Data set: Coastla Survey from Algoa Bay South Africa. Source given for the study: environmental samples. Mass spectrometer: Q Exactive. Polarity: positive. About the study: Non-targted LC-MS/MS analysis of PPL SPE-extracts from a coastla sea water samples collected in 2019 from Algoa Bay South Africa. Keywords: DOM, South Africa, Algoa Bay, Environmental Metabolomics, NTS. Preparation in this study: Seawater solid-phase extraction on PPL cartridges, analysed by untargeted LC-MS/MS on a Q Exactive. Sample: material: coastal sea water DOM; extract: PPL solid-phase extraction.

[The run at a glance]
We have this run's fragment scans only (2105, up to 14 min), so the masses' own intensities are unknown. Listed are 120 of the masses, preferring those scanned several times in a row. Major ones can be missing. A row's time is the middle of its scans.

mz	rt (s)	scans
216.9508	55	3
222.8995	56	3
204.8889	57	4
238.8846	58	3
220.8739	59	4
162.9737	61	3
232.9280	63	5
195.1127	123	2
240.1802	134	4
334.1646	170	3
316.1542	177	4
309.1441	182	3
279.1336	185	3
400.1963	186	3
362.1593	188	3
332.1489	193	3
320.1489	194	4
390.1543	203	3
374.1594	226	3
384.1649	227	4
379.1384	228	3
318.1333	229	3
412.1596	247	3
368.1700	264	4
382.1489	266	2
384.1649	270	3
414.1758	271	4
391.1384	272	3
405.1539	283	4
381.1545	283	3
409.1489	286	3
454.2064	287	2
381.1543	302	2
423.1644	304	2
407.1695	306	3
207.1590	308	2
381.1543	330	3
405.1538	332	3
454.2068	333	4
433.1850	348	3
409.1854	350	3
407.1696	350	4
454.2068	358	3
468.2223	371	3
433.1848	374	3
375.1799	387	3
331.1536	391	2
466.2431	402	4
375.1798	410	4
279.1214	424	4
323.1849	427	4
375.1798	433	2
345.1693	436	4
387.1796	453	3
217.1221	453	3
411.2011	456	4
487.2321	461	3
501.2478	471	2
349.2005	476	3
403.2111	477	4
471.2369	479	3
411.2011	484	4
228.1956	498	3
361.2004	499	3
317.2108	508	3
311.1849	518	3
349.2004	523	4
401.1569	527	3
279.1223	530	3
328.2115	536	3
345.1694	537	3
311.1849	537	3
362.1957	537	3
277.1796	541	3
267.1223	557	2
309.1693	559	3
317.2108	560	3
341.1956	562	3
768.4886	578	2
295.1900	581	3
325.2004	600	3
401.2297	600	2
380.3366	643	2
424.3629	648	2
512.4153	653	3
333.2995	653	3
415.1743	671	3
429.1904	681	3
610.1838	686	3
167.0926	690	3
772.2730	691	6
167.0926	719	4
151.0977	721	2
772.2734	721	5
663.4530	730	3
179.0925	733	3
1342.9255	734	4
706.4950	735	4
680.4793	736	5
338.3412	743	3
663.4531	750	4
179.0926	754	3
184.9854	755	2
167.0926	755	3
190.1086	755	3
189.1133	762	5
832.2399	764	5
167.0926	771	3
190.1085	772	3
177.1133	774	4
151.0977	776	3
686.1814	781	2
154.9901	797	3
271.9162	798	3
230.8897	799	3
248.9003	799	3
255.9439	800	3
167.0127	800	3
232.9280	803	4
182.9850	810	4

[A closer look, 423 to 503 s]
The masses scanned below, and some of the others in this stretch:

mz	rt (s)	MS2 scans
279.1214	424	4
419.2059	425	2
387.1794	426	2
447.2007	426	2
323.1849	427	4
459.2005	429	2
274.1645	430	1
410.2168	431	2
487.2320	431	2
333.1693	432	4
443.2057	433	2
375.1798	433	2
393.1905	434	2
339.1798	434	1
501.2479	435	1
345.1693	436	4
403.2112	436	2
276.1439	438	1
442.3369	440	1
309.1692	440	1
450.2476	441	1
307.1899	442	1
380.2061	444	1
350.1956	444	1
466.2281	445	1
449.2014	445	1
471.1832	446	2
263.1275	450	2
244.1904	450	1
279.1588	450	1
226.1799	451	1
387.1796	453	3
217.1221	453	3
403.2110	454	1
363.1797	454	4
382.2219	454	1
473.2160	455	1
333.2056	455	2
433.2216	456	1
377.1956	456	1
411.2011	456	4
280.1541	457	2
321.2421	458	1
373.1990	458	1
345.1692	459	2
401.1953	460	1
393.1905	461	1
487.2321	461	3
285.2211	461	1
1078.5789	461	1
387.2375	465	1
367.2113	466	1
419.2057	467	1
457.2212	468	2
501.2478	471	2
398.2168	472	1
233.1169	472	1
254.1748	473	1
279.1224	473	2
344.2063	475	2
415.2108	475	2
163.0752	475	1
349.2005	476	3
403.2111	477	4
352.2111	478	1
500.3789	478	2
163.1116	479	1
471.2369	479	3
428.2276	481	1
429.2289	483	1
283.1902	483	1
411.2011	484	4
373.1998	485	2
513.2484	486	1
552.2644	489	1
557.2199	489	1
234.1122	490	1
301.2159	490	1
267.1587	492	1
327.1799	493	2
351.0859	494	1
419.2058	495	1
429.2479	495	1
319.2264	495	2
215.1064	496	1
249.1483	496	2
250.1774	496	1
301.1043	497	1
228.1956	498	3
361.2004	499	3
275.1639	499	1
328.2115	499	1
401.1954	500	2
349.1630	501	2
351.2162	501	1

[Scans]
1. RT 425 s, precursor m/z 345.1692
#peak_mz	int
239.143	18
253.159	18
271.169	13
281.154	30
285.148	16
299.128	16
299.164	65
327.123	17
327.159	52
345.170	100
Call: The ion is C20H25O5+. Confidence 1.00.
Peak formulas, by exact mass:
  m/z 239.143 C17H19O+
  m/z 253.159 C18H21O+ (C2H4O4 lost)
  m/z 271.169 C18H23O2+ (C2H2O3 lost)
  m/z 281.154 C19H21O2+ (CH2O2 + H2O lost)
  m/z 285.148 C18H21O3+ (C2H4O2 lost)
  m/z 299.128 C18H19O4+ (C2H6O lost)
  m/z 299.164 C19H23O3+ (CH2O2 lost)
  m/z 327.159 C20H23O4+ (H2O lost)
  m/z 345.170 C20H25O5+ (precursor)

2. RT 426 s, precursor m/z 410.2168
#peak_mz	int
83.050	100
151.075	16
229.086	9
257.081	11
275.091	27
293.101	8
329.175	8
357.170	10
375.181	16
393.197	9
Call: Likely formula C21H28O7 ([M+NH4]+, ion C21H32NO7+). Confidence 0.95.
Peak formulas, by exact mass:
  m/z 83.050 C5H7O+
  m/z 151.075 C9H11O2+
  m/z 329.175 C20H25O4+
  m/z 357.170 C21H25O5+ (2 H2O + NH3 lost)
  m/z 375.181 C21H27O6+ (H2O + NH3 lost)

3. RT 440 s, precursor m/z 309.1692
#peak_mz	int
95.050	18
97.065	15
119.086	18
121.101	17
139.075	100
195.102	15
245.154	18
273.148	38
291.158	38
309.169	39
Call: The ion is C17H25O5+. Confidence 1.00.
Peak formulas, by exact mass:
  m/z 95.050 C6H7O+
  m/z 97.065 C6H9O+
  m/z 119.086 C9H11+
  m/z 121.101 C9H13+
  m/z 139.075 C8H11O2+
  m/z 195.102 C11H15O3+
  m/z 245.154 C16H21O2+ (CH2O2 + H2O lost)
  m/z 309.169 C17H25O5+ (precursor)

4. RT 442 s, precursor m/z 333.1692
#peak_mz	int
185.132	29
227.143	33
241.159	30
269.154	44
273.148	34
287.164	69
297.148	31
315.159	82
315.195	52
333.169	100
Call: The ion is C19H25O5+. Confidence 1.00.
Peak formulas, by exact mass:
  m/z 185.132 C14H17+
  m/z 227.143 C16H19O+
  m/z 241.159 C17H21O+ (C2H4O4 lost)
  m/z 269.154 C18H21O2+ (CH2O2 + H2O lost)
  m/z 273.148 C17H21O3+ (C2H4O2 lost)
  m/z 287.164 C18H23O3+ (CH2O2 lost)
  m/z 297.148 C19H21O3+ (2 H2O lost)
  m/z 315.159 C19H23O4+ (H2O lost)
  m/z 333.169 C19H25O5+ (precursor)

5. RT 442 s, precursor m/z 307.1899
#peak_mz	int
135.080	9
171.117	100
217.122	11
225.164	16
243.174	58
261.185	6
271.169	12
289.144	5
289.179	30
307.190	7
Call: The ion is C18H27O4+. Confidence 1.00.
Peak formulas, by exact mass:
  m/z 171.117 C13H15+
  m/z 217.122 C14H17O2+ (C4H10O2 lost)
  m/z 225.164 C17H21+
  m/z 243.174 C17H23O+ (CH2O2 + H2O lost)
  m/z 261.185 C17H25O2+ (CH2O2 lost)
  m/z 271.169 C18H23O2+ (2 H2O lost)
  m/z 307.190 C18H27O4+ (precursor)

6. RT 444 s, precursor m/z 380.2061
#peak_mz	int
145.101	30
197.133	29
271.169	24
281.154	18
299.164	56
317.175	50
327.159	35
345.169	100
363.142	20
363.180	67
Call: Likely formula C20H26O6 ([M+NH4]+, ion C20H30NO6+). Confidence 0.96.
Peak formulas, by exact mass:
  m/z 145.101 C11H13+
  m/z 197.133 C15H17+
  m/z 271.169 C18H23O2+
  m/z 281.154 C19H21O2+
  m/z 299.164 C19H23O3+
  m/z 317.175 C19H25O4+ (CH5NO2 lost)
  m/z 327.159 C20H23O4+ (2 H2O + NH3 lost)
  m/z 345.169 C20H25O5+ (H2O + NH3 lost)
  m/z 363.180 C20H27O6+ (NH3 lost)

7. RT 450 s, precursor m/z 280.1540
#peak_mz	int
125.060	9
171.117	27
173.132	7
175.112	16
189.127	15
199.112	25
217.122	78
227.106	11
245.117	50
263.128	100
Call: Likely formula C15H18O4 ([M+NH4]+, ion C15H22NO4+). Confidence 0.98.
Peak formulas, by exact mass:
  m/z 125.060 C7H9O2+
  m/z 171.117 C13H15+
  m/z 173.132 C13H17+
  m/z 175.112 C12H15O+
  m/z 189.127 C13H17O+ (C2H5NO3 lost)
  m/z 199.112 C14H15O+
  m/z 217.122 C14H17O2+ (CH5NO2 lost)
  m/z 227.106 C15H15O2+ (2 H2O + NH3 lost)
  m/z 245.117 C15H17O3+ (H2O + NH3 lost)
  m/z 263.128 C15H19O4+ (NH3 lost)

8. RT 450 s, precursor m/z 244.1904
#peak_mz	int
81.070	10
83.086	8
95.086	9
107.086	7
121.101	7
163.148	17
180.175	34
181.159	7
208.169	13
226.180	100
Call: Likely formula C13H25NO3 ([M+H]+, ion C13H26NO3+). Confidence 0.99. Likely class: Fatty Acyls.
Peak formulas, by exact mass:
  m/z 81.070 C6H9+
  m/z 83.086 C6H11+
  m/z 95.086 C7H11+
  m/z 107.086 C8H11+
  m/z 121.101 C9H13+
  m/z 163.148 C12H19+
  m/z 180.175 C12H22N+ (CH2O2 + H2O lost)
  m/z 181.159 C12H21O+ (CH5NO2 lost)
  m/z 208.169 C13H22NO+ (2 H2O lost)
  m/z 226.180 C13H24NO2+ (H2O lost)
Structure candidates for C13H25NO3 [M+H]+, most likely first:
  21% 13-amino-13-oxotridecanoic acid, NC(=O)CCCCCCCCCCCC(=O)O (in silico)
  79% other

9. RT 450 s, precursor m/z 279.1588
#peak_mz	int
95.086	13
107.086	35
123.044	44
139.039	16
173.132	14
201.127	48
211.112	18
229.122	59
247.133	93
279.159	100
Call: Likely formula C16H22O4 ([M+H]+, ion C16H23O4+). Confidence 0.99. Likely class: Prenol lipids.
Peak formulas, by exact mass:
  m/z 95.086 C7H11+
  m/z 107.086 C8H11+
  m/z 123.044 C7H7O2+
  m/z 139.039 C7H7O3+
  m/z 173.132 C13H17+
  m/z 201.127 C14H17O+ (C2H6O3 lost)
  m/z 211.112 C15H15O+
  m/z 229.122 C15H17O2+
  m/z 247.133 C15H19O3+ (CH4O lost)
  m/z 279.159 C16H23O4+ (precursor)
Structure candidates for C16H22O4 [M+H]+, most likely first:
  13% COC1c2c(C)coc2C(=O)C2C(O)CCC(C)C12C (in silico)
  4% COC1CCC(C)C2(C)C(O)c3c(C)coc3C(=O)C12 (in silico)
  83% other

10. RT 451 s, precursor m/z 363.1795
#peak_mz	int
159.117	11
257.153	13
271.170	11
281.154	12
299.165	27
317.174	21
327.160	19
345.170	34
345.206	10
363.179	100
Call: Likely formula C20H26O6 ([M+H]+, ion C20H27O6+). Confidence 0.93.
Peak formulas, by exact mass:
  m/z 159.117 C12H15+
  m/z 257.153 C17H21O2+
  m/z 271.170 C18H23O2+ (C2H4O4 lost)
  m/z 281.154 C19H21O2+
  m/z 299.165 C19H23O3+ (CH2O2 + H2O lost)
  m/z 327.160 C20H23O4+ (2 H2O lost)
  m/z 345.170 C20H25O5+ (H2O lost)
  m/z 363.179 C20H27O6+ (precursor)

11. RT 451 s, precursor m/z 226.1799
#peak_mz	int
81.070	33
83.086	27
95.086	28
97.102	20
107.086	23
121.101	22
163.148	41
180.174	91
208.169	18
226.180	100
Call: Elutes with scan 8, and together they fit one molecule, C13H25NO3, as [M+H]+ there and [M+H-H2O]+ here. The ion is then C13H24NO2+.
Peak formulas, by exact mass:
  m/z 81.070 C6H9+
  m/z 83.086 C6H11+
  m/z 95.086 C7H11+
  m/z 97.102 C7H13+
  m/z 107.086 C8H11+
  m/z 121.101 C9H13+
  m/z 163.148 C12H19+ (CH5NO2 lost)
  m/z 180.174 C12H22N+ (CH2O2 lost)
  m/z 208.169 C13H22NO+ (H2O lost)
  m/z 226.180 C13H24NO2+ (precursor)

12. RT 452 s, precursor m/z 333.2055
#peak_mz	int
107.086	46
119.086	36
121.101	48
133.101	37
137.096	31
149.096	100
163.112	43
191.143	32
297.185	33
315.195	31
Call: The ion is C20H29O4+. Confidence 1.00.
Peak formulas, by exact mass:
  m/z 107.086 C8H11+
  m/z 119.086 C9H11+
  m/z 121.101 C9H13+
  m/z 133.101 C10H13+
  m/z 137.096 C9H13O+
  m/z 149.096 C10H13O+
  m/z 163.112 C11H15O+
  m/z 191.143 C13H19O+
  m/z 297.185 C20H25O2+ (2 H2O lost)
  m/z 315.195 C20H27O3+ (H2O lost)

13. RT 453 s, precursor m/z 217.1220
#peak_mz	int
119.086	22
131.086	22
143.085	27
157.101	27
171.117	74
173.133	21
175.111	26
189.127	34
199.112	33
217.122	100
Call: The ion is C14H17O2+. Confidence 1.00.
Peak formulas, by exact mass:
  m/z 119.086 C9H11+ (C5H6O2 lost)
  m/z 131.086 C10H11+ (C4H6O2 lost)
  m/z 143.085 C11H11+ (C3H6O2 lost)
  m/z 157.101 C12H13+ (C2H4O2 lost)
  m/z 171.117 C13H15+ (CH2O2 lost)
  m/z 173.133 C13H17+ (CO2 lost)
  m/z 175.111 C12H15O+ (C2H2O lost)
  m/z 189.127 C13H17O+ (CO lost)
  m/z 199.112 C14H15O+ (H2O lost)
  m/z 217.122 C14H17O2+ (precursor)

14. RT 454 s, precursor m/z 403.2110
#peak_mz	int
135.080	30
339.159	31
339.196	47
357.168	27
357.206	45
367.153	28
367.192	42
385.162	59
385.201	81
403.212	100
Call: The ion is C23H31O6+. Confidence 1.00.
Peak formulas, by exact mass:
  m/z 339.159 C21H23O4+
  m/z 339.196 C22H27O3+ (CH2O2 + H2O lost)
  m/z 357.206 C22H29O4+ (CH2O2 lost)
  m/z 367.192 C23H27O4+ (2 H2O lost)
  m/z 385.201 C23H29O5+ (H2O lost)
  m/z 403.212 C23H31O6+ (precursor)

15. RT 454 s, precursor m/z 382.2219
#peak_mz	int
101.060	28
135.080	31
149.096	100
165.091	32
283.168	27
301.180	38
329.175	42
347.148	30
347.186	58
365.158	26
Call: Likely formula C20H28O6 ([M+NH4]+, ion C20H32NO6+). Confidence 0.99.
Peak formulas, by exact mass:
  m/z 101.060 C5H9O2+
  m/z 149.096 C10H13O+
  m/z 165.091 C10H13O2+
  m/z 301.180 C19H25O3+
  m/z 329.175 C20H25O4+ (2 H2O + NH3 lost)
  m/z 347.186 C20H27O5+ (H2O + NH3 lost)
Structure candidates for C20H28O6 [M+NH4]+, most likely first:
  12% Amarolide, CC1CC(O)C(=O)C2(C)C1CC1OC(=O)CC3C(C)C(=O)C(O)C2C13C
  88% other

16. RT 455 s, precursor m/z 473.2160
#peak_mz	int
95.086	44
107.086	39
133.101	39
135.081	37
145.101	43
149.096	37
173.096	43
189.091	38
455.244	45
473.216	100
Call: The ion is C26H33O8+. Confidence 0.99.
Peak formulas, by exact mass:
  m/z 95.086 C7H11+
  m/z 107.086 C8H11+
  m/z 133.101 C10H13+
  m/z 145.101 C11H13+
  m/z 149.096 C10H13O+
  m/z 173.096 C12H13O+
  m/z 189.091 C12H13O2+
  m/z 473.216 C26H33O8+ (precursor)

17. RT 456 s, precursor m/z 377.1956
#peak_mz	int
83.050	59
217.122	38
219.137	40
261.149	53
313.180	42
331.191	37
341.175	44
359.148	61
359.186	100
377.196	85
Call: Likely formula C21H28O6 ([M+H]+, ion C21H29O6+). Confidence 0.84.
Peak formulas, by exact mass:
  m/z 83.050 C5H7O+
  m/z 217.122 C14H17O2+
  m/z 219.137 C14H19O2+
  m/z 261.149 C16H21O3+
  m/z 313.180 C20H25O3+ (CH2O2 + H2O lost)
  m/z 331.191 C20H27O4+ (CH2O2 lost)
  m/z 341.175 C21H25O4+ (2 H2O lost)
  m/z 359.186 C21H27O5+ (H2O lost)
  m/z 377.196 C21H29O6+ (precursor)

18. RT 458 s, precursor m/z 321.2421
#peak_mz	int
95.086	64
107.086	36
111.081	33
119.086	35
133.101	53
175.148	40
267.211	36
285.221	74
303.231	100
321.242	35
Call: Likely formula C20H32O3 ([M+H]+, ion C20H33O3+). Confidence 0.83. Likely class: Prenol lipids.
Peak formulas, by exact mass:
  m/z 95.086 C7H11+
  m/z 107.086 C8H11+
  m/z 111.081 C7H11O+
  m/z 119.086 C9H11+
  m/z 133.101 C10H13+
  m/z 175.148 C13H19+
  m/z 267.211 C20H27+ (3 H2O lost)
  m/z 321.242 C20H33O3+ (precursor)

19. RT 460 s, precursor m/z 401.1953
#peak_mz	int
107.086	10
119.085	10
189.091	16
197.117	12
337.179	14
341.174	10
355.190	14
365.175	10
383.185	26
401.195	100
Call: The ion is C23H29O6+. Confidence 1.00.
Peak formulas, by exact mass:
  m/z 107.086 C8H11+
  m/z 119.085 C9H11+
  m/z 189.091 C12H13O2+
  m/z 197.117 C11H17O3+
  m/z 337.179 C22H25O3+ (CH2O2 + H2O lost)
  m/z 341.174 C21H25O4+ (C2H4O2 lost)
  m/z 355.190 C22H27O4+ (CH2O2 lost)
  m/z 365.175 C23H25O4+ (2 H2O lost)
  m/z 383.185 C23H27O5+ (H2O lost)
  m/z 401.195 C23H29O6+ (precursor)

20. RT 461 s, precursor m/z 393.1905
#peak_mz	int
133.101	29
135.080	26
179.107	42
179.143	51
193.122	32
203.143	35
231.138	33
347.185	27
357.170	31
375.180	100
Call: Likely formula C21H28O7 ([M+H]+, ion C21H29O7+). Confidence 0.77.
Peak formulas, by exact mass:
  m/z 133.101 C10H13+
  m/z 179.107 C11H15O2+
  m/z 179.143 C12H19O+
  m/z 193.122 C12H17O2+
  m/z 203.143 C14H19O+
  m/z 231.138 C15H19O2+
  m/z 347.185 C20H27O5+ (CH2O2 lost)
  m/z 357.170 C21H25O5+ (2 H2O lost)
  m/z 375.180 C21H27O6+ (H2O lost)

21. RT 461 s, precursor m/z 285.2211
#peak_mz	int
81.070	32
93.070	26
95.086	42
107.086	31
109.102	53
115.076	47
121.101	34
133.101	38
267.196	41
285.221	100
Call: The ion is C20H29O+. Confidence 1.00.
Peak formulas, by exact mass:
  m/z 81.070 C6H9+
  m/z 93.070 C7H9+
  m/z 95.086 C7H11+
  m/z 107.086 C8H11+
  m/z 109.102 C8H13+
  m/z 121.101 C9H13+
  m/z 133.101 C10H13+
  m/z 285.221 C20H29O+ (precursor)

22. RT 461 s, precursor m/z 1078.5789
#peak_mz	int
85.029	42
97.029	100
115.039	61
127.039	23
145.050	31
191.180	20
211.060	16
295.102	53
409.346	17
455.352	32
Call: Likely formula C52H84O22 ([M+NH4]+, ion C52H88NO22+). Confidence 1.00. Likely class: Prenol lipids.
Peak formulas, by exact mass:
  m/z 85.029 C4H5O2+
  m/z 97.029 C5H5O2+
  m/z 115.039 C5H7O3+
  m/z 127.039 C6H7O3+
  m/z 145.050 C6H9O4+
  m/z 191.180 C14H23+
  m/z 211.060 C10H11O5+
  m/z 295.102 C11H19O9+
  m/z 409.346 C29H45O+
  m/z 455.352 C30H47O3+

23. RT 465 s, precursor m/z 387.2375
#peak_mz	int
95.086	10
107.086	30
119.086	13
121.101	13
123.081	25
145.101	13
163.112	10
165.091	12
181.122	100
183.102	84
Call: Likely formula C20H34O7 ([M+H]+, ion C20H35O7+). Confidence 0.95.
Peak formulas, by exact mass:
  m/z 95.086 C7H11+
  m/z 107.086 C8H11+
  m/z 119.086 C9H11+
  m/z 121.101 C9H13+
  m/z 123.081 C8H11O+
  m/z 145.101 C11H13+
  m/z 163.112 C11H15O+
  m/z 165.091 C10H13O2+
  m/z 181.122 C11H17O2+
  m/z 183.102 C10H15O3+

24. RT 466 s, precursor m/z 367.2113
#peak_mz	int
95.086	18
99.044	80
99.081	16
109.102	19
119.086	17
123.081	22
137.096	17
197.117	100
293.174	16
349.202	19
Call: The ion is C20H31O6+. Confidence 0.99.
Peak formulas, by exact mass:
  m/z 95.086 C7H11+
  m/z 99.044 C5H7O2+
  m/z 99.081 C6H11O+
  m/z 109.102 C8H13+
  m/z 119.086 C9H11+
  m/z 123.081 C8H11O+
  m/z 137.096 C9H13O+
  m/z 197.117 C11H17O3+
  m/z 293.174 C17H25O4+ (C3H6O2 lost)
  m/z 349.202 C20H29O5+ (H2O lost)

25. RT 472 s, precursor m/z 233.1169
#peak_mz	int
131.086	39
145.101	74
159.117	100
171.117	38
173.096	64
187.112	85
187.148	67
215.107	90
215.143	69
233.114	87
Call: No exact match. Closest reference: 7-hydroxy-1,4a-dimethyl-9-oxo-7-propan-2-yl-2,3,4,4b,5,6,10,10a-octahydrophenanthrene-1-carboxylic acid, CC(C)C1(O)C=C2C(=O)CC3C(C)(C(=O)O)CCCC3(C)C2CC1 ([M+H-H2O]+ 317.2111), shifted by -84.0939 (-C6H12). Ion formula C14H17O3+. The link is tentative.
Peak formulas, by exact mass:
  m/z 131.086 C10H11+
  m/z 145.101 C11H13+ (C3H4O3 lost)
  m/z 159.117 C12H15+ (C2H2O3 lost)
  m/z 171.117 C13H15+ (CH2O3 lost)
  m/z 173.096 C12H13O+ (C2H4O2 lost)
  m/z 187.112 C13H15O+ (CH2O2 lost)
  m/z 215.107 C14H15O2+ (H2O lost)

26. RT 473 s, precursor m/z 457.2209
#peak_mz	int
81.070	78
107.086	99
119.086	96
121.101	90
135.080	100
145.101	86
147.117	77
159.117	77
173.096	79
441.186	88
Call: The ion is C26H33O7+. This scan alone may not settle the call. Confidence 0.92.
Peak formulas, by exact mass:
  m/z 81.070 C6H9+
  m/z 107.086 C8H11+
  m/z 119.086 C9H11+
  m/z 121.101 C9H13+
  m/z 145.101 C11H13+
  m/z 147.117 C11H15+
  m/z 159.117 C12H15+
  m/z 173.096 C12H13O+

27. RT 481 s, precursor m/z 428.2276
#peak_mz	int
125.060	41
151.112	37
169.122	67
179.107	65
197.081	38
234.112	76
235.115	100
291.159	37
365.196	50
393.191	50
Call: The ion is C21H34NO8+. Confidence 0.99.
Peak formulas, by exact mass:
  m/z 125.060 C7H9O2+
  m/z 151.112 C10H15O+
  m/z 169.122 C10H17O2+
  m/z 179.107 C11H15O2+
  m/z 197.081 C10H13O4+
  m/z 234.112 C13H16NO3+
  m/z 291.159 C17H23O4+
  m/z 365.196 C20H29O6+ (CH5NO2 lost)
  m/z 393.191 C21H29O7+ (H2O + NH3 lost)

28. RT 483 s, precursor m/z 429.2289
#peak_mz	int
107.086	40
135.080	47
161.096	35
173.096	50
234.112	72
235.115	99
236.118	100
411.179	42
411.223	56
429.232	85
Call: By mass alone: 107.086 C8H11+. No formula scored well. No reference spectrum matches.

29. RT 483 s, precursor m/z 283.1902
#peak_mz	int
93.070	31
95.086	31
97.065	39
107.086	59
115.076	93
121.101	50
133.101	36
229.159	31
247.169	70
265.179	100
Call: The ion is C16H27O4+. Confidence 1.00.
Peak formulas, by exact mass:
  m/z 93.070 C7H9+
  m/z 95.086 C7H11+
  m/z 97.065 C6H9O+
  m/z 107.086 C8H11+
  m/z 115.076 C6H11O2+
  m/z 121.101 C9H13+
  m/z 133.101 C10H13+
  m/z 229.159 C16H21O+ (3 H2O lost)
  m/z 247.169 C16H23O2+ (2 H2O lost)
  m/z 265.179 C16H25O3+ (H2O lost)

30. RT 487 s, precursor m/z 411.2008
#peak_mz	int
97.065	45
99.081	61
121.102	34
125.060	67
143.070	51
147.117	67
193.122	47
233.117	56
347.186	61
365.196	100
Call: Best ion formula, uncertain: C21H31O8+. Confidence 0.82.
Peak formulas, by exact mass:
  m/z 97.065 C6H9O+
  m/z 99.081 C6H11O+
  m/z 121.102 C9H13+
  m/z 125.060 C7H9O2+
  m/z 143.070 C7H11O3+
  m/z 147.117 C11H15+
  m/z 193.122 C12H17O2+
  m/z 233.117 C14H17O3+
  m/z 347.186 C20H27O5+ (CH2O2 + H2O lost)
  m/z 365.196 C20H29O6+ (CH2O2 lost)

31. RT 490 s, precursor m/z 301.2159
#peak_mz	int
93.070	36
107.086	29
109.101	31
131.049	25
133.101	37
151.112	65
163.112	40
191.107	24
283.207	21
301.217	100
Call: The ion is C20H29O2+. Confidence 1.00.
Peak formulas, by exact mass:
  m/z 93.070 C7H9+
  m/z 107.086 C8H11+
  m/z 109.101 C8H13+
  m/z 131.049 C9H7O+
  m/z 133.101 C10H13+
  m/z 151.112 C10H15O+
  m/z 163.112 C11H15O+
  m/z 191.107 C12H15O2+
  m/z 283.207 C20H27O+ (H2O lost)
  m/z 301.217 C20H29O2+ (precursor)

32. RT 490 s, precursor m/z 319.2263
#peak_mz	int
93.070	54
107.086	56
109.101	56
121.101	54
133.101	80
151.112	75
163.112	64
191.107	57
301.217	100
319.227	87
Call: The ion is C20H31O3+. Confidence 0.99.
Peak formulas, by exact mass:
  m/z 93.070 C7H9+
  m/z 107.086 C8H11+
  m/z 109.101 C8H13+
  m/z 121.101 C9H13+
  m/z 133.101 C10H13+
  m/z 151.112 C10H15O+
  m/z 163.112 C11H15O+
  m/z 191.107 C12H15O2+
  m/z 301.217 C20H29O2+ (H2O lost)
  m/z 319.227 C20H31O3+ (precursor)

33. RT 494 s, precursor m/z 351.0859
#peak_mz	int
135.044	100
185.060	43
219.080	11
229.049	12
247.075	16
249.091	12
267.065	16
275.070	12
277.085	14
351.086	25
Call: The ion is C20H15O6+. Confidence 1.00.
Peak formulas, by exact mass:
  m/z 135.044 C8H7O2+
  m/z 185.060 C12H9O2+
  m/z 219.080 C16H11O+
  m/z 229.049 C13H9O4+
  m/z 247.075 C17H11O2+
  m/z 249.091 C17H13O2+
  m/z 267.065 C16H11O4+ (C4H4O2 lost)
  m/z 275.070 C18H11O3+ (C2H4O3 lost)
  m/z 351.086 C20H15O6+ (precursor)

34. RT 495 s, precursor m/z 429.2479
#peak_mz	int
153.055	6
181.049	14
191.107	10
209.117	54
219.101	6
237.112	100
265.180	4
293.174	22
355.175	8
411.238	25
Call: The ion is C22H37O8+. Confidence 0.98.
Peak formulas, by exact mass:
  m/z 153.055 C8H9O3+
  m/z 181.049 C9H9O4+
  m/z 191.107 C12H15O2+
  m/z 209.117 C12H17O3+
  m/z 219.101 C13H15O3+
  m/z 237.112 C13H17O4+
  m/z 293.174 C17H25O4+
  m/z 355.175 C18H27O7+ (C4H10O lost)
  m/z 411.238 C22H35O7+ (H2O lost)

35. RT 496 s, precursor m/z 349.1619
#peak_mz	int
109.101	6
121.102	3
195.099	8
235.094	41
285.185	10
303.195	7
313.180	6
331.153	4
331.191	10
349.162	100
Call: Likely formula C17H26O6 ([M+Na]+, ion C17H26NaO6+). Confidence 0.99.
Peak formulas, by exact mass:
  m/z 109.101 C8H13+
  m/z 121.102 C9H13+
  m/z 195.099 C9H16NaO3+
  m/z 235.094 C11H16NaO4+
  m/z 331.153 C17H24NaO5+ (H2O lost)
  m/z 349.162 C17H26NaO6+ (precursor)

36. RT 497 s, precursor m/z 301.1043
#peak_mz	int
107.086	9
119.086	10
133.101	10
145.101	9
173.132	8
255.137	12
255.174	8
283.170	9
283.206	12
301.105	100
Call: Best ion formula, uncertain: C15H18NaO5+. This scan alone may not settle the call. Confidence 0.80.
Peak formulas, by exact mass:
  m/z 107.086 C8H11+
  m/z 119.086 C9H11+
  m/z 133.101 C10H13+
  m/z 145.101 C11H13+
  m/z 173.132 C13H17+
  m/z 301.105 C15H18NaO5+ (precursor)

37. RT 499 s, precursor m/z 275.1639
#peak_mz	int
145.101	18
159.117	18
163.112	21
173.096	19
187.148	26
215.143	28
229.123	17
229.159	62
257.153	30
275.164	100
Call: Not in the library, but it fragments like Terrecyclic Acid (C=C1C(=O)CC2C3CCC(C(=O)O)C12CC3(C)C) offset by +26.0157 = +C2H2. Formula C17H22O3, [M+H]+. Treat the relationship as a lead only.
Peak formulas, by exact mass:
  m/z 145.101 C11H13+
  m/z 159.117 C12H15+
  m/z 173.096 C12H13O+
  m/z 187.148 C14H19+ (C3H4O3 lost)
  m/z 215.143 C15H19O+ (C2H4O2 lost)
  m/z 229.159 C16H21O+ (CH2O2 lost)
  m/z 257.153 C17H21O2+ (H2O lost)
  m/z 275.164 C17H23O3+ (precursor)

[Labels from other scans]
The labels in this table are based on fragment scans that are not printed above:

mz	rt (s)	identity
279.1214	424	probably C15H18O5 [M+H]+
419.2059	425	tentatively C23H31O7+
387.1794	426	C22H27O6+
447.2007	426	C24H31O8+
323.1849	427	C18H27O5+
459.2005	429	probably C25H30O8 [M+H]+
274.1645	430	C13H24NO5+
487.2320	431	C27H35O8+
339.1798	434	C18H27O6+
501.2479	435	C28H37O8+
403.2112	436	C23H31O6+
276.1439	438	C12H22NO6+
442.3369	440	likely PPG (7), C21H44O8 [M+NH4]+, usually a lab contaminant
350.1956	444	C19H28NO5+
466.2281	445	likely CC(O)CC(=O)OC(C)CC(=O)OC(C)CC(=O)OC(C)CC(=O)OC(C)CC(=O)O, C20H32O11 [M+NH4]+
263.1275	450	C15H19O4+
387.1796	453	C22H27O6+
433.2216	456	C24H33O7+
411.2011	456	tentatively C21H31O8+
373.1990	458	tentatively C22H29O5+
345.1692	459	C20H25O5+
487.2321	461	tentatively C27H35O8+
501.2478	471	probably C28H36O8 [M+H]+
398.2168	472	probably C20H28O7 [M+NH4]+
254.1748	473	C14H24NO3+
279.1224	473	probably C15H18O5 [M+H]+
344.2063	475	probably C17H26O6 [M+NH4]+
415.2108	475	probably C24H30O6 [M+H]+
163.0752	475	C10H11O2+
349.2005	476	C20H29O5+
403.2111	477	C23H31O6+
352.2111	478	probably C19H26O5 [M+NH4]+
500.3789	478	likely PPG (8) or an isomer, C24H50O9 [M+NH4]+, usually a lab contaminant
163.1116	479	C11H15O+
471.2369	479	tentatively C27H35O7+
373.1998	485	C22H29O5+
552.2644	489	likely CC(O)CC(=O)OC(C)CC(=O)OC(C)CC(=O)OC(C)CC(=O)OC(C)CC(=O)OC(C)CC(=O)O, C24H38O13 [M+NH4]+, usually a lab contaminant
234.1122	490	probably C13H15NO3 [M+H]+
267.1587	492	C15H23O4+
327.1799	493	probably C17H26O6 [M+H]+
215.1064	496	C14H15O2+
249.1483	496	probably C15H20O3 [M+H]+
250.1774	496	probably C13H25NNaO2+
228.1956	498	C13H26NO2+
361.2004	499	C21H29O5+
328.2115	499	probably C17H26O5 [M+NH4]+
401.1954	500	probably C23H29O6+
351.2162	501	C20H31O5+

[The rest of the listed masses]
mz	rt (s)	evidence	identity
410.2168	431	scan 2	probably C21H28O7 [M+NH4]+
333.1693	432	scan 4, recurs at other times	C19H25O5+ (perhaps background, or a peak's tail)
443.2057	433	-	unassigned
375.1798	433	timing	probably [M+H-H2O]+ of the molecule that gives 410.2168 (C21H28O7)
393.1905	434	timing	probably [M+H]+ of the molecule that gives 410.2168 (C21H28O7)
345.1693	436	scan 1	C20H25O5+
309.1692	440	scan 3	C17H25O5+
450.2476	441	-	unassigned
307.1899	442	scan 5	C18H27O4+
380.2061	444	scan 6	probably C20H26O6 [M+NH4]+
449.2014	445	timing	probably [M+H]+ of the molecule that gives 466.2281 (C20H32O11)
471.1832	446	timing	probably [M+Na]+ of the molecule that gives 466.2281 (C20H32O11)
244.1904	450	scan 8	probably C13H25NO3 [M+H]+
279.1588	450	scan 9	probably C16H22O4 [M+H]+
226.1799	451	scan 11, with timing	probably [M+H-H2O]+ of the molecule that gives 244.1904 (C13H25NO3)
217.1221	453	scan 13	C14H17O2+
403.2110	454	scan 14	C23H31O6+
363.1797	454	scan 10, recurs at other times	probably C20H26O6 [M+H]+ (perhaps background, or a peak's tail)
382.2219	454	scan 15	probably C20H28O6 [M+NH4]+
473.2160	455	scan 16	C26H33O8+
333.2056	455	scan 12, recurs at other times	C20H29O4+ (perhaps background, or a peak's tail)
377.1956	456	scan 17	probably C21H28O6 [M+H]+
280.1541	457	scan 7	probably C15H18O4 [M+NH4]+
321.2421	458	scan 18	probably C20H32O3 [M+H]+
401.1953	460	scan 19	C23H29O6+
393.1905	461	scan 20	probably C21H28O7 [M+H]+
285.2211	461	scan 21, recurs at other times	C20H29O+ (perhaps background, or a peak's tail)
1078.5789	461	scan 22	probably C52H84O22 [M+NH4]+
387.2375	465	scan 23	probably C20H34O7 [M+H]+
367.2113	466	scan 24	C20H31O6+
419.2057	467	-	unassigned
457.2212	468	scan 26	probably C26H33O7+
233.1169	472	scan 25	C14H17O3+
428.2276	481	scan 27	C21H34NO8+
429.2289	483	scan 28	unassigned
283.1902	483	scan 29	C16H27O4+
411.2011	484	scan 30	tentatively C21H31O8+
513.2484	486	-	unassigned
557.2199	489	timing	probably [M+Na]+ of the molecule that gives 552.2644 (C24H38O13), usually a lab contaminant
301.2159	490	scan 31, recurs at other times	C20H29O2+ (perhaps background, or a peak's tail)
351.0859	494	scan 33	C20H15O6+
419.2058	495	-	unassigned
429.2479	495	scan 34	C22H37O8+
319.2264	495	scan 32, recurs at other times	C20H31O3+ (perhaps background, or a peak's tail)
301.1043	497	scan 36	tentatively C15H18NaO5+
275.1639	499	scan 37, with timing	probably [M+H-2H2O]+ of the molecule that gives 328.2115 (C17H26O5)
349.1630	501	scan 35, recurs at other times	probably C17H26O6 [M+Na]+ (perhaps background, or a peak's tail)

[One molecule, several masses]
- At 431 s, 3 masses probably come from one molecule, C21H28O7: 410.2168 [M+NH4]+, 393.1905 [M+H]+ and 375.1798 [M+H-H2O]+.
- At 445 s, 3 masses probably come from one molecule, likely CC(O)CC(=O)OC(C)CC(=O)OC(C)CC(=O)OC(C)CC(=O)OC(C)CC(=O)O (C20H32O11): 466.2281 [M+NH4]+, 449.2014 [M+H]+ and 471.1832 [M+Na]+.
- At 450 s, 2 masses probably come from one molecule, C13H25NO3: 244.1904 [M+H]+ and 226.1799 [M+H-H2O]+.
- At 489 s, 2 masses probably come from one molecule, likely CC(O)CC(=O)OC(C)CC(=O)OC(C)CC(=O)OC(C)CC(=O)OC(C)CC(=O)OC(C)CC(=O)O (C24H38O13), usually a lab contaminant: 552.2644 [M+NH4]+ and 557.2199 [M+Na]+.
- At 499 s, 2 masses probably come from one molecule, C17H26O5: 328.2115 [M+NH4]+ and 275.1639 [M+H-2H2O]+.